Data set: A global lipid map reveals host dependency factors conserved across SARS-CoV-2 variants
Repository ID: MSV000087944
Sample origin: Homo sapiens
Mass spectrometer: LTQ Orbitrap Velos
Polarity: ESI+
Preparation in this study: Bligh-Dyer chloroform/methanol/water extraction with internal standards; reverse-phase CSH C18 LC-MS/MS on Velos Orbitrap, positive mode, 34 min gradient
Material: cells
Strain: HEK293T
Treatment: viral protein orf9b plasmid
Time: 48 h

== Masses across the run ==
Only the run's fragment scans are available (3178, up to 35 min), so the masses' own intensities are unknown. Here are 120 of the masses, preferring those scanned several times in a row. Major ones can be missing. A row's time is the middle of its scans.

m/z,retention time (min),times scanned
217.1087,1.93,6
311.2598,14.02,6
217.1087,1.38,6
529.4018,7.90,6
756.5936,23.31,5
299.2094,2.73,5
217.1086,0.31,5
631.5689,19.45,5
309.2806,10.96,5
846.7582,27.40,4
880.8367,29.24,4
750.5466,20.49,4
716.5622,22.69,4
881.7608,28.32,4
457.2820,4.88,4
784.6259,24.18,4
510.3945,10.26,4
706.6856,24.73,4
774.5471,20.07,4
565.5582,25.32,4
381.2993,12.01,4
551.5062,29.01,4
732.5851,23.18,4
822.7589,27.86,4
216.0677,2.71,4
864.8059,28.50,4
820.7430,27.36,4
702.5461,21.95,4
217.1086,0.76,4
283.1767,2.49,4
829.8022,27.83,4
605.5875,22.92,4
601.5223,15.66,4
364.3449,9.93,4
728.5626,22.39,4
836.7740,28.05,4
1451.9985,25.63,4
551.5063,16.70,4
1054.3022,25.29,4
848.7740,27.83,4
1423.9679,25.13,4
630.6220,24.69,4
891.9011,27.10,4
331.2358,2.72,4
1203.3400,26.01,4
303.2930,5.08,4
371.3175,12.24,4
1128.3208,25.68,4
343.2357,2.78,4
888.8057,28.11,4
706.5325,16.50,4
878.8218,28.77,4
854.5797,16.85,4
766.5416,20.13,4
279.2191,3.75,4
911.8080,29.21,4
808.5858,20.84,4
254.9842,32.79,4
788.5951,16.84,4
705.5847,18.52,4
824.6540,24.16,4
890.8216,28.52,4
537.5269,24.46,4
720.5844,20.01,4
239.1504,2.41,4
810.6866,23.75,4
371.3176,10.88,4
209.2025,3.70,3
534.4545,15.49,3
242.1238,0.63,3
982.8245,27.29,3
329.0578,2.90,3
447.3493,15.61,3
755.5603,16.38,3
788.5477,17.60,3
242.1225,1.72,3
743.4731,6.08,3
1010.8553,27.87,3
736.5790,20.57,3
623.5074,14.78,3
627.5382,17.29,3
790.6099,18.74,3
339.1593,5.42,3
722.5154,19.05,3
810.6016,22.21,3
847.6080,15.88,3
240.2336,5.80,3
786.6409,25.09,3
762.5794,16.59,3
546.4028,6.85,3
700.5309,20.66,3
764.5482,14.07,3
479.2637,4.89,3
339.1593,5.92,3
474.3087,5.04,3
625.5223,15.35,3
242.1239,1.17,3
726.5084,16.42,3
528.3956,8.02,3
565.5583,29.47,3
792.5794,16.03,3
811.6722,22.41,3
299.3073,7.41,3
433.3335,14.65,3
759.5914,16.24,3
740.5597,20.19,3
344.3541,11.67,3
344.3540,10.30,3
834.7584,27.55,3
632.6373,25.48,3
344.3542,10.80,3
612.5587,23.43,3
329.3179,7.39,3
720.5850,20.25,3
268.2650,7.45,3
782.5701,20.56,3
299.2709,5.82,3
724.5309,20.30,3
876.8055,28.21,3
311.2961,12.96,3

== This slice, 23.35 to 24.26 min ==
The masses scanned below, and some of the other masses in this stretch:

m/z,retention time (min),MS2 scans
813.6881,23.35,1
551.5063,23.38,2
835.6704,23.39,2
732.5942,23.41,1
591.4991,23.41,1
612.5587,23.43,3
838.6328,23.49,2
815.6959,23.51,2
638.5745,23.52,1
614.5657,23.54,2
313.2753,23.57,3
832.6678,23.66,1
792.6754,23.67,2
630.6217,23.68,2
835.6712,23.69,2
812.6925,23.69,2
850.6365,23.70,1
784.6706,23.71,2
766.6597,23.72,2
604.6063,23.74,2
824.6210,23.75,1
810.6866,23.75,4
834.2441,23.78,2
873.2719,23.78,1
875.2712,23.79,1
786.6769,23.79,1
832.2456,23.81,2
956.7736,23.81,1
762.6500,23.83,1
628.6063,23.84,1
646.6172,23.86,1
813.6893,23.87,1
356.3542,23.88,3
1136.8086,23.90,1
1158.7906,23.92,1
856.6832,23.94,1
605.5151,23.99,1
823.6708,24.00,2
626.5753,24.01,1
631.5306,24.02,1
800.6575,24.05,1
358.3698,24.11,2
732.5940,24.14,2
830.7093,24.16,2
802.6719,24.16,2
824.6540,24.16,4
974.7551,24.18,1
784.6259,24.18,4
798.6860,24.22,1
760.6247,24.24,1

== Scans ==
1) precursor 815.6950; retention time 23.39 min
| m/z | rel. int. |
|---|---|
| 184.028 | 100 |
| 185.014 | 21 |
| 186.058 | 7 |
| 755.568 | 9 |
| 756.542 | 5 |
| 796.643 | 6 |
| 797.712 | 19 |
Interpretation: Best ion formula, uncertain: C47H94N2O6P+. The selected precursor is its M+2 isotope peak.

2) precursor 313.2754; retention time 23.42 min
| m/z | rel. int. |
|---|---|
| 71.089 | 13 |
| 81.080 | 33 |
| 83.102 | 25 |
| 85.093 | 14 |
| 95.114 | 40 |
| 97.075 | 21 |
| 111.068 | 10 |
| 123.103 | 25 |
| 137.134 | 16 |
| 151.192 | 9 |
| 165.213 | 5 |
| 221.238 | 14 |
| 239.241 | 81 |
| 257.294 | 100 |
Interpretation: Ion formula C19H37O3+; adduct and structure open. This scan alone may not settle the call. Some main peaks are unassigned, so the spectrum may be mixed.

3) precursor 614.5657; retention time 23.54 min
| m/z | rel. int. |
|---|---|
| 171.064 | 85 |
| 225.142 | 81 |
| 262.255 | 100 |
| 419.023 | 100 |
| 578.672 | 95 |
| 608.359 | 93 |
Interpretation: Best ion formula, uncertain: C37H74NO5+. The selected precursor is its M+2 isotope peak.

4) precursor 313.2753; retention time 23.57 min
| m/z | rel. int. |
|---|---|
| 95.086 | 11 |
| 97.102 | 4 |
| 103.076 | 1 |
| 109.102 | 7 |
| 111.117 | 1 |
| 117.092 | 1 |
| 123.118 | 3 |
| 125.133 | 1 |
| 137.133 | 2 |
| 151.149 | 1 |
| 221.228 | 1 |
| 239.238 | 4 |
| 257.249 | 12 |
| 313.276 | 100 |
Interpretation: Ion formula C19H37O3+; adduct and structure open. Class: Glycerolipids.
Fragment ions:
- 95.086 C7H11+
- 97.102 C7H13+
- 103.076 C5H11O2+
- 109.102 C8H13+
- 111.117 C8H15+
- 117.092 C6H13O2+
- 123.118 C9H15+
- 125.133 C9H17+
- 137.133 C10H17+
- 151.149 C11H19+
- 221.228 C16H29+ (C3H8O3 lost)
- 239.238 C16H31O+ (C3H6O2 lost)
- 257.249 C16H33O2+ (C3H4O lost)
- 313.276 C19H37O3+ (precursor)

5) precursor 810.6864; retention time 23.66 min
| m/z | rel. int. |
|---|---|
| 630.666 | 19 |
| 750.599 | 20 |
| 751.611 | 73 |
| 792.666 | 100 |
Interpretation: Best ion formula, uncertain: C48H92NO8+. This scan alone may not settle the call.

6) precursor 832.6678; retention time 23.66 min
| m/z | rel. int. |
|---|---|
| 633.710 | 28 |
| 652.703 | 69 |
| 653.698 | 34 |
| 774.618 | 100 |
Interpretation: Best ion formula, uncertain: C48H91NNaO8+. This ion alone may not settle the call.

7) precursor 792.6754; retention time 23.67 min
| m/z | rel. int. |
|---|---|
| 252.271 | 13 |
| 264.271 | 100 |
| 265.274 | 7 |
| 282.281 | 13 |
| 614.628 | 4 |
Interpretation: Likely the lipid HexCer 42:2;O2 (C48H91NO8, [M+H-H2O]+).
Fragment ions:
- 252.271 C17H34N+
- 264.271 C18H34N+
- 282.281 C18H36NO+
- 614.628 C42H80NO+

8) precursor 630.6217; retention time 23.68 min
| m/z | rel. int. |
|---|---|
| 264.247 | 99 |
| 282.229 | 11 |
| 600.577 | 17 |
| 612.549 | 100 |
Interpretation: Best ion formula, uncertain: C42H80NO2+. This scan alone may not settle the call.

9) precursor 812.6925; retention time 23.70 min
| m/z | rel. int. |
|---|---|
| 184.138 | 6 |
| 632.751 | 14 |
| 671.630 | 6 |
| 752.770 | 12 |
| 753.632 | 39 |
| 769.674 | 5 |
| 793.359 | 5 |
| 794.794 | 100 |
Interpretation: Best ion formula, uncertain: C48H92NO8+. The selected precursor is its M+2 isotope peak.

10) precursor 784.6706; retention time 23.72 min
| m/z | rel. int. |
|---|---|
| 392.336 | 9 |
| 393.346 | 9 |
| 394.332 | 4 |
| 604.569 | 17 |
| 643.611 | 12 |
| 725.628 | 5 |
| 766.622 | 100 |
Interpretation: Best ion formula, uncertain: C46H90NO8+. This scan alone may not settle the call. Some main peaks are unassigned, so the spectrum may be mixed.

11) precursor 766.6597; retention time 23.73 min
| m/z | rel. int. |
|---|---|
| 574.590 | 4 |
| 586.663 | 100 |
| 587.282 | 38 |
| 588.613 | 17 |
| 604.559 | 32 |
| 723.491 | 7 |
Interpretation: Ion formula C46H88NO7+; adduct and structure open. This scan alone may not settle the call.

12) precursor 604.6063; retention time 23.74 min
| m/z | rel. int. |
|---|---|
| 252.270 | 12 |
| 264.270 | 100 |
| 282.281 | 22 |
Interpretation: Lipid: Cer 18:1;O2/22:0 (C40H79NO3, [M+H-H2O]+).
Fragment ions:
- 252.270 C17H34N+
- 264.270 C18H34N+
- 282.281 C18H36NO+

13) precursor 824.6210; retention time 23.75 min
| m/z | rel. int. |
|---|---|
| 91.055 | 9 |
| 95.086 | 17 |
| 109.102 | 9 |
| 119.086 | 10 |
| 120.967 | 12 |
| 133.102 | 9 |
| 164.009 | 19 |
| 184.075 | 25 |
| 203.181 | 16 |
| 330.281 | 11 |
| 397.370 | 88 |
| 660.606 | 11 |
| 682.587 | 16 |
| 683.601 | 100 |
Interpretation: Ion formula C47H87NO8P+; adduct and structure open. Class: Glycerophospholipids.
Fragment ions:
- 91.055 C7H7+
- 95.086 C7H11+
- 109.102 C8H13+
- 119.086 C9H11+
- 133.102 C10H13+
- 184.075 C5H15NO4P+
- 203.181 C15H23+
- 330.281 C22H36NO+
- 397.370 C25H49O3+
- 683.601 C45H79O4+

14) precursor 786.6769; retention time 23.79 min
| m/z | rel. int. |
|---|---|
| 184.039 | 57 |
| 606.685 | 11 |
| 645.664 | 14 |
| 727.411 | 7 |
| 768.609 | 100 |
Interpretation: Best ion formula, uncertain: C46H90NO8+. The selected precursor is its M+2 isotope peak.

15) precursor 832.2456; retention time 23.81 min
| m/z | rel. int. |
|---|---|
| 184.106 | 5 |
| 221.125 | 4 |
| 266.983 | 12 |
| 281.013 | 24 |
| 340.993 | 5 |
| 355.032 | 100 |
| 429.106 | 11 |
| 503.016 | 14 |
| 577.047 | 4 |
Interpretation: Likely siloxane background ion. This scan alone may not settle the call.

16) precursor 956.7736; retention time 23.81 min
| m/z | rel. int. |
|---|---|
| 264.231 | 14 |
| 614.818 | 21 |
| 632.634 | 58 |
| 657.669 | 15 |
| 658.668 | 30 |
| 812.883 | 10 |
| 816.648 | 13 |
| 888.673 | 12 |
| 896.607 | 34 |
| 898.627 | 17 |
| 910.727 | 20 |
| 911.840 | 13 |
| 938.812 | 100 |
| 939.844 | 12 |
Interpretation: Best ion formula, uncertain: C62H102NO6+. This scan alone may not settle the call.

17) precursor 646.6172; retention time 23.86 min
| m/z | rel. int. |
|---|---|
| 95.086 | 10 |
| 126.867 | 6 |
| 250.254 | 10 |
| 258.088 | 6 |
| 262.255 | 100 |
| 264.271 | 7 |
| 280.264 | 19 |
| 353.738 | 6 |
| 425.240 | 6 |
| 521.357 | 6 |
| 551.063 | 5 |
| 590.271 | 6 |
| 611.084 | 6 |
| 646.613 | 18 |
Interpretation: C42H80NO3+; most likely C42H79NO3 as [M+H]+. No structure assigned. This scan alone may not settle the call.
Fragment ions:
- 95.086 C7H11+
- 250.254 C17H32N+
- 262.255 C18H32N+
- 264.271 C18H34N+
- 280.264 C18H34NO+
- 646.613 C42H80NO3+ (precursor)

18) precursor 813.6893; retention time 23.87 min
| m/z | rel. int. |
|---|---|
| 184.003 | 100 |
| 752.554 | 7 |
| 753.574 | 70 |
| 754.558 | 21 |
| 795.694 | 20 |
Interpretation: Best ion formula, uncertain: C47H94N2O6P+. This scan alone may not settle the call. Some main peaks are unassigned, so the spectrum may be mixed.

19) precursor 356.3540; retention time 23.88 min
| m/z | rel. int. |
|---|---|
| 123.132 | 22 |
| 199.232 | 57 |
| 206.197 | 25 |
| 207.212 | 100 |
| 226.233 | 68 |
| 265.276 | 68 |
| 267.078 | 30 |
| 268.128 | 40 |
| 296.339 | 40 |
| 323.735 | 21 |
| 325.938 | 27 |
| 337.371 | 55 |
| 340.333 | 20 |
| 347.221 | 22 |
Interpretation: Ion formula C22H46NO2+; adduct and structure open.

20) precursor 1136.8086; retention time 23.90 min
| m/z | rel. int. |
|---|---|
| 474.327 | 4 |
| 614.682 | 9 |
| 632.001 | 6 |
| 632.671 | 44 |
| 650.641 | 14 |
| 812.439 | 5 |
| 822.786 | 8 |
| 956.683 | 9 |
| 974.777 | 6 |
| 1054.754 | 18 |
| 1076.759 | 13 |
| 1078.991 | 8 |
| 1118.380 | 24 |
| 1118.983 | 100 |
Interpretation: Best ion formula, uncertain: C60H114NO18+. This scan alone may not settle the call.

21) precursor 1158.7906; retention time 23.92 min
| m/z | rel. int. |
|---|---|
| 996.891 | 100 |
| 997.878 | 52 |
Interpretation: Best ion formula, uncertain: C60H113NNaO18+. This ion alone may not settle the call.

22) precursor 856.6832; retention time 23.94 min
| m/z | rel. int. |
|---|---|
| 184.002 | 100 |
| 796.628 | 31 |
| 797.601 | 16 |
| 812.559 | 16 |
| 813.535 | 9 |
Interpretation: A weak lead: PE 44:2, C49H94NO8P, [M+H]+.
Fragment ions:
- 184.002 C3H7NO6P+
- 796.628 C46H87NO7P+ (C3H8O lost)

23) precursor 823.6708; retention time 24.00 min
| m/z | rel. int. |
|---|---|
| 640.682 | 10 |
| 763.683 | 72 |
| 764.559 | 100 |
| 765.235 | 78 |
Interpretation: Ion formula C46H93N2NaO6P+; adduct and structure open. This scan alone may not settle the call. Some main peaks are unassigned, so the spectrum may be mixed.

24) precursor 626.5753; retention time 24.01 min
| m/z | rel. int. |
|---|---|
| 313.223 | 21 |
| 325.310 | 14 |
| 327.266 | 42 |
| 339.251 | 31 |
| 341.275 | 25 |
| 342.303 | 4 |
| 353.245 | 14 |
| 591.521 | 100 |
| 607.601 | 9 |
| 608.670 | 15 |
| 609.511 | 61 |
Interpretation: Best ion formula, uncertain: C38H76NO5+. This scan alone may not settle the call.

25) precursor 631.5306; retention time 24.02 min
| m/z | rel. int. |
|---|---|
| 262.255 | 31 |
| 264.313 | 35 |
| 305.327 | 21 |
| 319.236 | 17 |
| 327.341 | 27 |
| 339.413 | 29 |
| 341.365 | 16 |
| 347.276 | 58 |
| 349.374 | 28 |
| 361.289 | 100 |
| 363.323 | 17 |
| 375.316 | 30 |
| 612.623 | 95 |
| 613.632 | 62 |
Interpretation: Best ion formula, uncertain: C38H72NaO5+. This ion alone may not settle the call.

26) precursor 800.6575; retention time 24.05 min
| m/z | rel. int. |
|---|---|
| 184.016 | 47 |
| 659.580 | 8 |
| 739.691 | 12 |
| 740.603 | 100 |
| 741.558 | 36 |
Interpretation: Ion formula C46H91NO7P+; adduct and structure open. This scan alone may not settle the call.

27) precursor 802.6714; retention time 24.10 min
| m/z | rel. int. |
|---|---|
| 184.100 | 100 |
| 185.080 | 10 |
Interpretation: Best ion formula, uncertain: C46H93NO7P+. This scan alone may not settle the call.

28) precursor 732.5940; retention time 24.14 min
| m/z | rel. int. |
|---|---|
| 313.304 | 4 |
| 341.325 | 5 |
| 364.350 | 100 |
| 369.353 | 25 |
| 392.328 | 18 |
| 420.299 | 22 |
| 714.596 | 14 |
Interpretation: Best ion formula, uncertain: C41H83NO7P+. Some main peaks are unassigned, so the spectrum may be mixed.

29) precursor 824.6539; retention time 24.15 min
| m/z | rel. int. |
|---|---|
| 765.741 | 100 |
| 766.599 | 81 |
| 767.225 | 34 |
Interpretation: Best ion formula, uncertain: C46H92NNaO7P+. This ion alone may not settle the call. Some main peaks are unassigned, so the spectrum may be mixed.

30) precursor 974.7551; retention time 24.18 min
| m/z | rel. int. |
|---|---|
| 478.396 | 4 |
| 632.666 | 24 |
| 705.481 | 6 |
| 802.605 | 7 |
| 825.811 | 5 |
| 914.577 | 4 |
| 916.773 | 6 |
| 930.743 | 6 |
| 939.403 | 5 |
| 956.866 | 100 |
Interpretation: Best ion formula, uncertain: C54H104NO13+. This scan alone may not settle the call. Some main peaks are unassigned, so the spectrum may be mixed.

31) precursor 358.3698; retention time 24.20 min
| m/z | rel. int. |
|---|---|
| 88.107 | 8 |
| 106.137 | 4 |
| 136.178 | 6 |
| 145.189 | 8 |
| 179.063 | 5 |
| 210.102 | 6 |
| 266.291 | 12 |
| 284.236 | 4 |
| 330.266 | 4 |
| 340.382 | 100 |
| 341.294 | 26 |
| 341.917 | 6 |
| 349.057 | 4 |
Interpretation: Best ion formula, uncertain: C22H48NO2+.

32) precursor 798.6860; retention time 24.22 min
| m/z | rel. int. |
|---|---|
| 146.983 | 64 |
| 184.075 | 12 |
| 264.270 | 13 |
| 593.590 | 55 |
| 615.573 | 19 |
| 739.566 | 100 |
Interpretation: Best ion formula, uncertain: C47H92NO8+. This scan alone may not settle the call. Some main peaks are unassigned, so the spectrum may be mixed.

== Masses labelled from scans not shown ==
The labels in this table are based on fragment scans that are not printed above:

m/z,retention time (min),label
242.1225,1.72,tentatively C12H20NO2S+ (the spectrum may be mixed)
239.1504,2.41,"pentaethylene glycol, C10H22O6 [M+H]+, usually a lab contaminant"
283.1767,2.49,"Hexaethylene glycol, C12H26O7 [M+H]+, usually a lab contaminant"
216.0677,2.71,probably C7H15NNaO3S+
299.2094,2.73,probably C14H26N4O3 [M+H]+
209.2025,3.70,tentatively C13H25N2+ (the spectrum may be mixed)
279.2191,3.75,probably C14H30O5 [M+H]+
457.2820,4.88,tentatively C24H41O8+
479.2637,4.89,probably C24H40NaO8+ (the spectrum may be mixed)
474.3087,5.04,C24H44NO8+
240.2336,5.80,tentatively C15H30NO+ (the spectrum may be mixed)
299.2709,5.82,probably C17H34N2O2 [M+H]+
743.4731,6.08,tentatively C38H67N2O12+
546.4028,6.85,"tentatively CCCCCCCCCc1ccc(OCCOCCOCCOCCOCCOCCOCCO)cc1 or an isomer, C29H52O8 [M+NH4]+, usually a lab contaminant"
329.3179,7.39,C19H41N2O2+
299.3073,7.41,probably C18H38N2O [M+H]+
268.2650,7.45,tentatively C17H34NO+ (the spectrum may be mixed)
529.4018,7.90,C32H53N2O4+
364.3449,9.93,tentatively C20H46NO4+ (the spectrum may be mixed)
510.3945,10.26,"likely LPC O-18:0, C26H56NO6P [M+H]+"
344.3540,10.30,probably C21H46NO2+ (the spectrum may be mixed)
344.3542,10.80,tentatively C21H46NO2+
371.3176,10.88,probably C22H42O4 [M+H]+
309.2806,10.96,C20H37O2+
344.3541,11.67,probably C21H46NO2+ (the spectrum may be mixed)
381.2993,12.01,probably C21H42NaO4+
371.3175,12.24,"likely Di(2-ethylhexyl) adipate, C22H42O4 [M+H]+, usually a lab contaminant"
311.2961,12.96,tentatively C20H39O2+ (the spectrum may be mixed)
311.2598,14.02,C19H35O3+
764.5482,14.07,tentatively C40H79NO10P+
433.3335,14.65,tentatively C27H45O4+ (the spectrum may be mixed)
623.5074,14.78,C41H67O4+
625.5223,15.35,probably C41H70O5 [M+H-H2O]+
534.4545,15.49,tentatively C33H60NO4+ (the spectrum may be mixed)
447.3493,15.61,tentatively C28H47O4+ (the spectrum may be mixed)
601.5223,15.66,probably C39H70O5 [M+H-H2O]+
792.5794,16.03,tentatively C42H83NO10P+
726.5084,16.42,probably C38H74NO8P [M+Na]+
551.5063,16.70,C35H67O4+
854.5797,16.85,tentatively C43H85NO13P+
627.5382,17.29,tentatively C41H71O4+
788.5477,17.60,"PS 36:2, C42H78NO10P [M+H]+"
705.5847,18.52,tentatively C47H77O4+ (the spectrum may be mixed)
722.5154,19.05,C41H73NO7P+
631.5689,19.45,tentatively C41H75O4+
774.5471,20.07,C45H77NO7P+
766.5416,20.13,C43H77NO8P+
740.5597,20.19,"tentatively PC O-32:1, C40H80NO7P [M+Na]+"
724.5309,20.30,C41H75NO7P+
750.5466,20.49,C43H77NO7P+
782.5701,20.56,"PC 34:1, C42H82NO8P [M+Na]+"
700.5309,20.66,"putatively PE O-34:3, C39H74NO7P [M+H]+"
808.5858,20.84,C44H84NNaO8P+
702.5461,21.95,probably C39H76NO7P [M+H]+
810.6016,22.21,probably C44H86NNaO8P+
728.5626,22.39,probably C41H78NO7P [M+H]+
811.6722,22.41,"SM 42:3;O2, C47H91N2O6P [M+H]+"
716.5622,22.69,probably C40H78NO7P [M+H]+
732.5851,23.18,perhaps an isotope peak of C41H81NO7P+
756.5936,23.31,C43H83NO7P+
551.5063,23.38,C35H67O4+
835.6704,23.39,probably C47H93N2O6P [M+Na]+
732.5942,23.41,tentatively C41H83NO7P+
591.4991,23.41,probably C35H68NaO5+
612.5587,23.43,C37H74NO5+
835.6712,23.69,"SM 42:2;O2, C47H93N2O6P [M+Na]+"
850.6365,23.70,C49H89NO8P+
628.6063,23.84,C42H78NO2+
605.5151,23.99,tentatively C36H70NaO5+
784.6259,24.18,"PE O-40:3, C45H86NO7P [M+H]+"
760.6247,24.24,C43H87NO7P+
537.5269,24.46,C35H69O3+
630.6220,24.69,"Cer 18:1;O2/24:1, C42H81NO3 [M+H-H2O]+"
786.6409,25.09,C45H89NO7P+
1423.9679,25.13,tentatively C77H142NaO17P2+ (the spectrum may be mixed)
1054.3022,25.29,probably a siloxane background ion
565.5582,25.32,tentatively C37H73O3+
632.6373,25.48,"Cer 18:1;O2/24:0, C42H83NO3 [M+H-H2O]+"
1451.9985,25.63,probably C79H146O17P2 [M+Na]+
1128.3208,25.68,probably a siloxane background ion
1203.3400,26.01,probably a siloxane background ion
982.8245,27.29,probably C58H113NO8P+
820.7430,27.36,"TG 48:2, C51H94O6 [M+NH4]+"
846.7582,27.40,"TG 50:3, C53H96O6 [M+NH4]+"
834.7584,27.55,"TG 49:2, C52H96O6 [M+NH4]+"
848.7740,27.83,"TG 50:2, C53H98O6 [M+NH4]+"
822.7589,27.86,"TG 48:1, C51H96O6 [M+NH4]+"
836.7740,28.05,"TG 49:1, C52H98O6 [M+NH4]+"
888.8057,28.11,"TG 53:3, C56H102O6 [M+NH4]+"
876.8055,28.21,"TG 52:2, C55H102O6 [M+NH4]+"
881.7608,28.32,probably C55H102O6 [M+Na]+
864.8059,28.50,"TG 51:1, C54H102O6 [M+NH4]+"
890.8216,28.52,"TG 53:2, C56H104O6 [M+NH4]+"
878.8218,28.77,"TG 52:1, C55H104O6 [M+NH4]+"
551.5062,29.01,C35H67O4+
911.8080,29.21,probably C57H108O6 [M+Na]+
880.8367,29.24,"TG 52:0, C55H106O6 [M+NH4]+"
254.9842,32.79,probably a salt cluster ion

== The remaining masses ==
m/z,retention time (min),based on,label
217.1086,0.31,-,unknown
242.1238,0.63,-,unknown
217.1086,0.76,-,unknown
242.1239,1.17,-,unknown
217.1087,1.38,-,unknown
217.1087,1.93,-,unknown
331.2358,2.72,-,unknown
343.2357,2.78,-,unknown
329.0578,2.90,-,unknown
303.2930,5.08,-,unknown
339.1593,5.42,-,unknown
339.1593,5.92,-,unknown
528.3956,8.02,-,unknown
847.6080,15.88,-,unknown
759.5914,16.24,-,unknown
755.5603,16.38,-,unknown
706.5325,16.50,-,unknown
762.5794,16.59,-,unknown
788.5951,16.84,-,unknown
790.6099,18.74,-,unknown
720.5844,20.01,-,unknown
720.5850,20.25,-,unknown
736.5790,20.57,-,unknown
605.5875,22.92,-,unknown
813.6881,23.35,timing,probably [M+H]+ of the molecule that gives 835.6704 (C47H93N2O6P)
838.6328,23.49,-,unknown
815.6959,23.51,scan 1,perhaps an isotope peak of C47H94N2O6P+
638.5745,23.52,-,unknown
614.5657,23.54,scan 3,perhaps an isotope peak of C37H74NO5+
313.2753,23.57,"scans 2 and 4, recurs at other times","probably C19H37O3+ (the spectrum may be mixed) (perhaps background, or a peak's tail)"
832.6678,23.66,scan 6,tentatively C48H91NNaO8+
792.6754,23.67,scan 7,"likely HexCer 42:2;O2, C48H91NO8 [M+H-H2O]+"
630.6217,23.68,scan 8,tentatively C42H80NO2+
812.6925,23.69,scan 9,perhaps an isotope peak of C48H92NO8+
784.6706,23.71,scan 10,tentatively C46H90NO8+ (the spectrum may be mixed)
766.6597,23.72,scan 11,probably C46H88NO7+
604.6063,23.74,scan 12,"Cer 18:1;O2/22:0, C40H79NO3 [M+H-H2O]+"
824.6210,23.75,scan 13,C47H87NO8P+
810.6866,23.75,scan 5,tentatively C48H92NO8+
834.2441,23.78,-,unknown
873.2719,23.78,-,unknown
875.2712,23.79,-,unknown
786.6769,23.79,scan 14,perhaps an isotope peak of C46H90NO8+
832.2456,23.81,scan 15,probably a siloxane background ion
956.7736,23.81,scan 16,tentatively C62H102NO6+
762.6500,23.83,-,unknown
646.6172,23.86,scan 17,probably C42H79NO3 [M+H]+
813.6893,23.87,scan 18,tentatively C47H94N2O6P+ (the spectrum may be mixed)
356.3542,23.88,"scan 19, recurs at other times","probably C22H46NO2+ (perhaps background, or a peak's tail)"
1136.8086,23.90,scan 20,tentatively C60H114NO18+
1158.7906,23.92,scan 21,tentatively C60H113NNaO18+
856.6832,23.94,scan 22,"tentatively PE 44:2, C49H94NO8P [M+H]+"
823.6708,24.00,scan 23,probably C46H93N2NaO6P+ (the spectrum may be mixed)
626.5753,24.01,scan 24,tentatively C38H76NO5+
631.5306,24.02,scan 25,tentatively C38H72NaO5+
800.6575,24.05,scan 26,probably C46H91NO7P+
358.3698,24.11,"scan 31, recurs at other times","tentatively C22H48NO2+ (perhaps background, or a peak's tail)"
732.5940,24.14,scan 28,tentatively C41H83NO7P+ (the spectrum may be mixed)
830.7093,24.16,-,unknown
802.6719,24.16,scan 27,tentatively C46H93NO7P+
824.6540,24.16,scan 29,tentatively C46H92NNaO7P+ (the spectrum may be mixed)
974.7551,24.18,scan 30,tentatively C54H104NO13+ (the spectrum may be mixed)
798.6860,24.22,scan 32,tentatively C47H92NO8+ (the spectrum may be mixed)
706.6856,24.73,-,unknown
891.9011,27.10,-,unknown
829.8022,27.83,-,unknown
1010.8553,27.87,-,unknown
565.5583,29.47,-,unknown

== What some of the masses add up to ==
- At 23.39 min, 2 masses probably come from one molecule, C47H93N2O6P: 835.6704 [M+Na]+ and 813.6881 [M+H]+.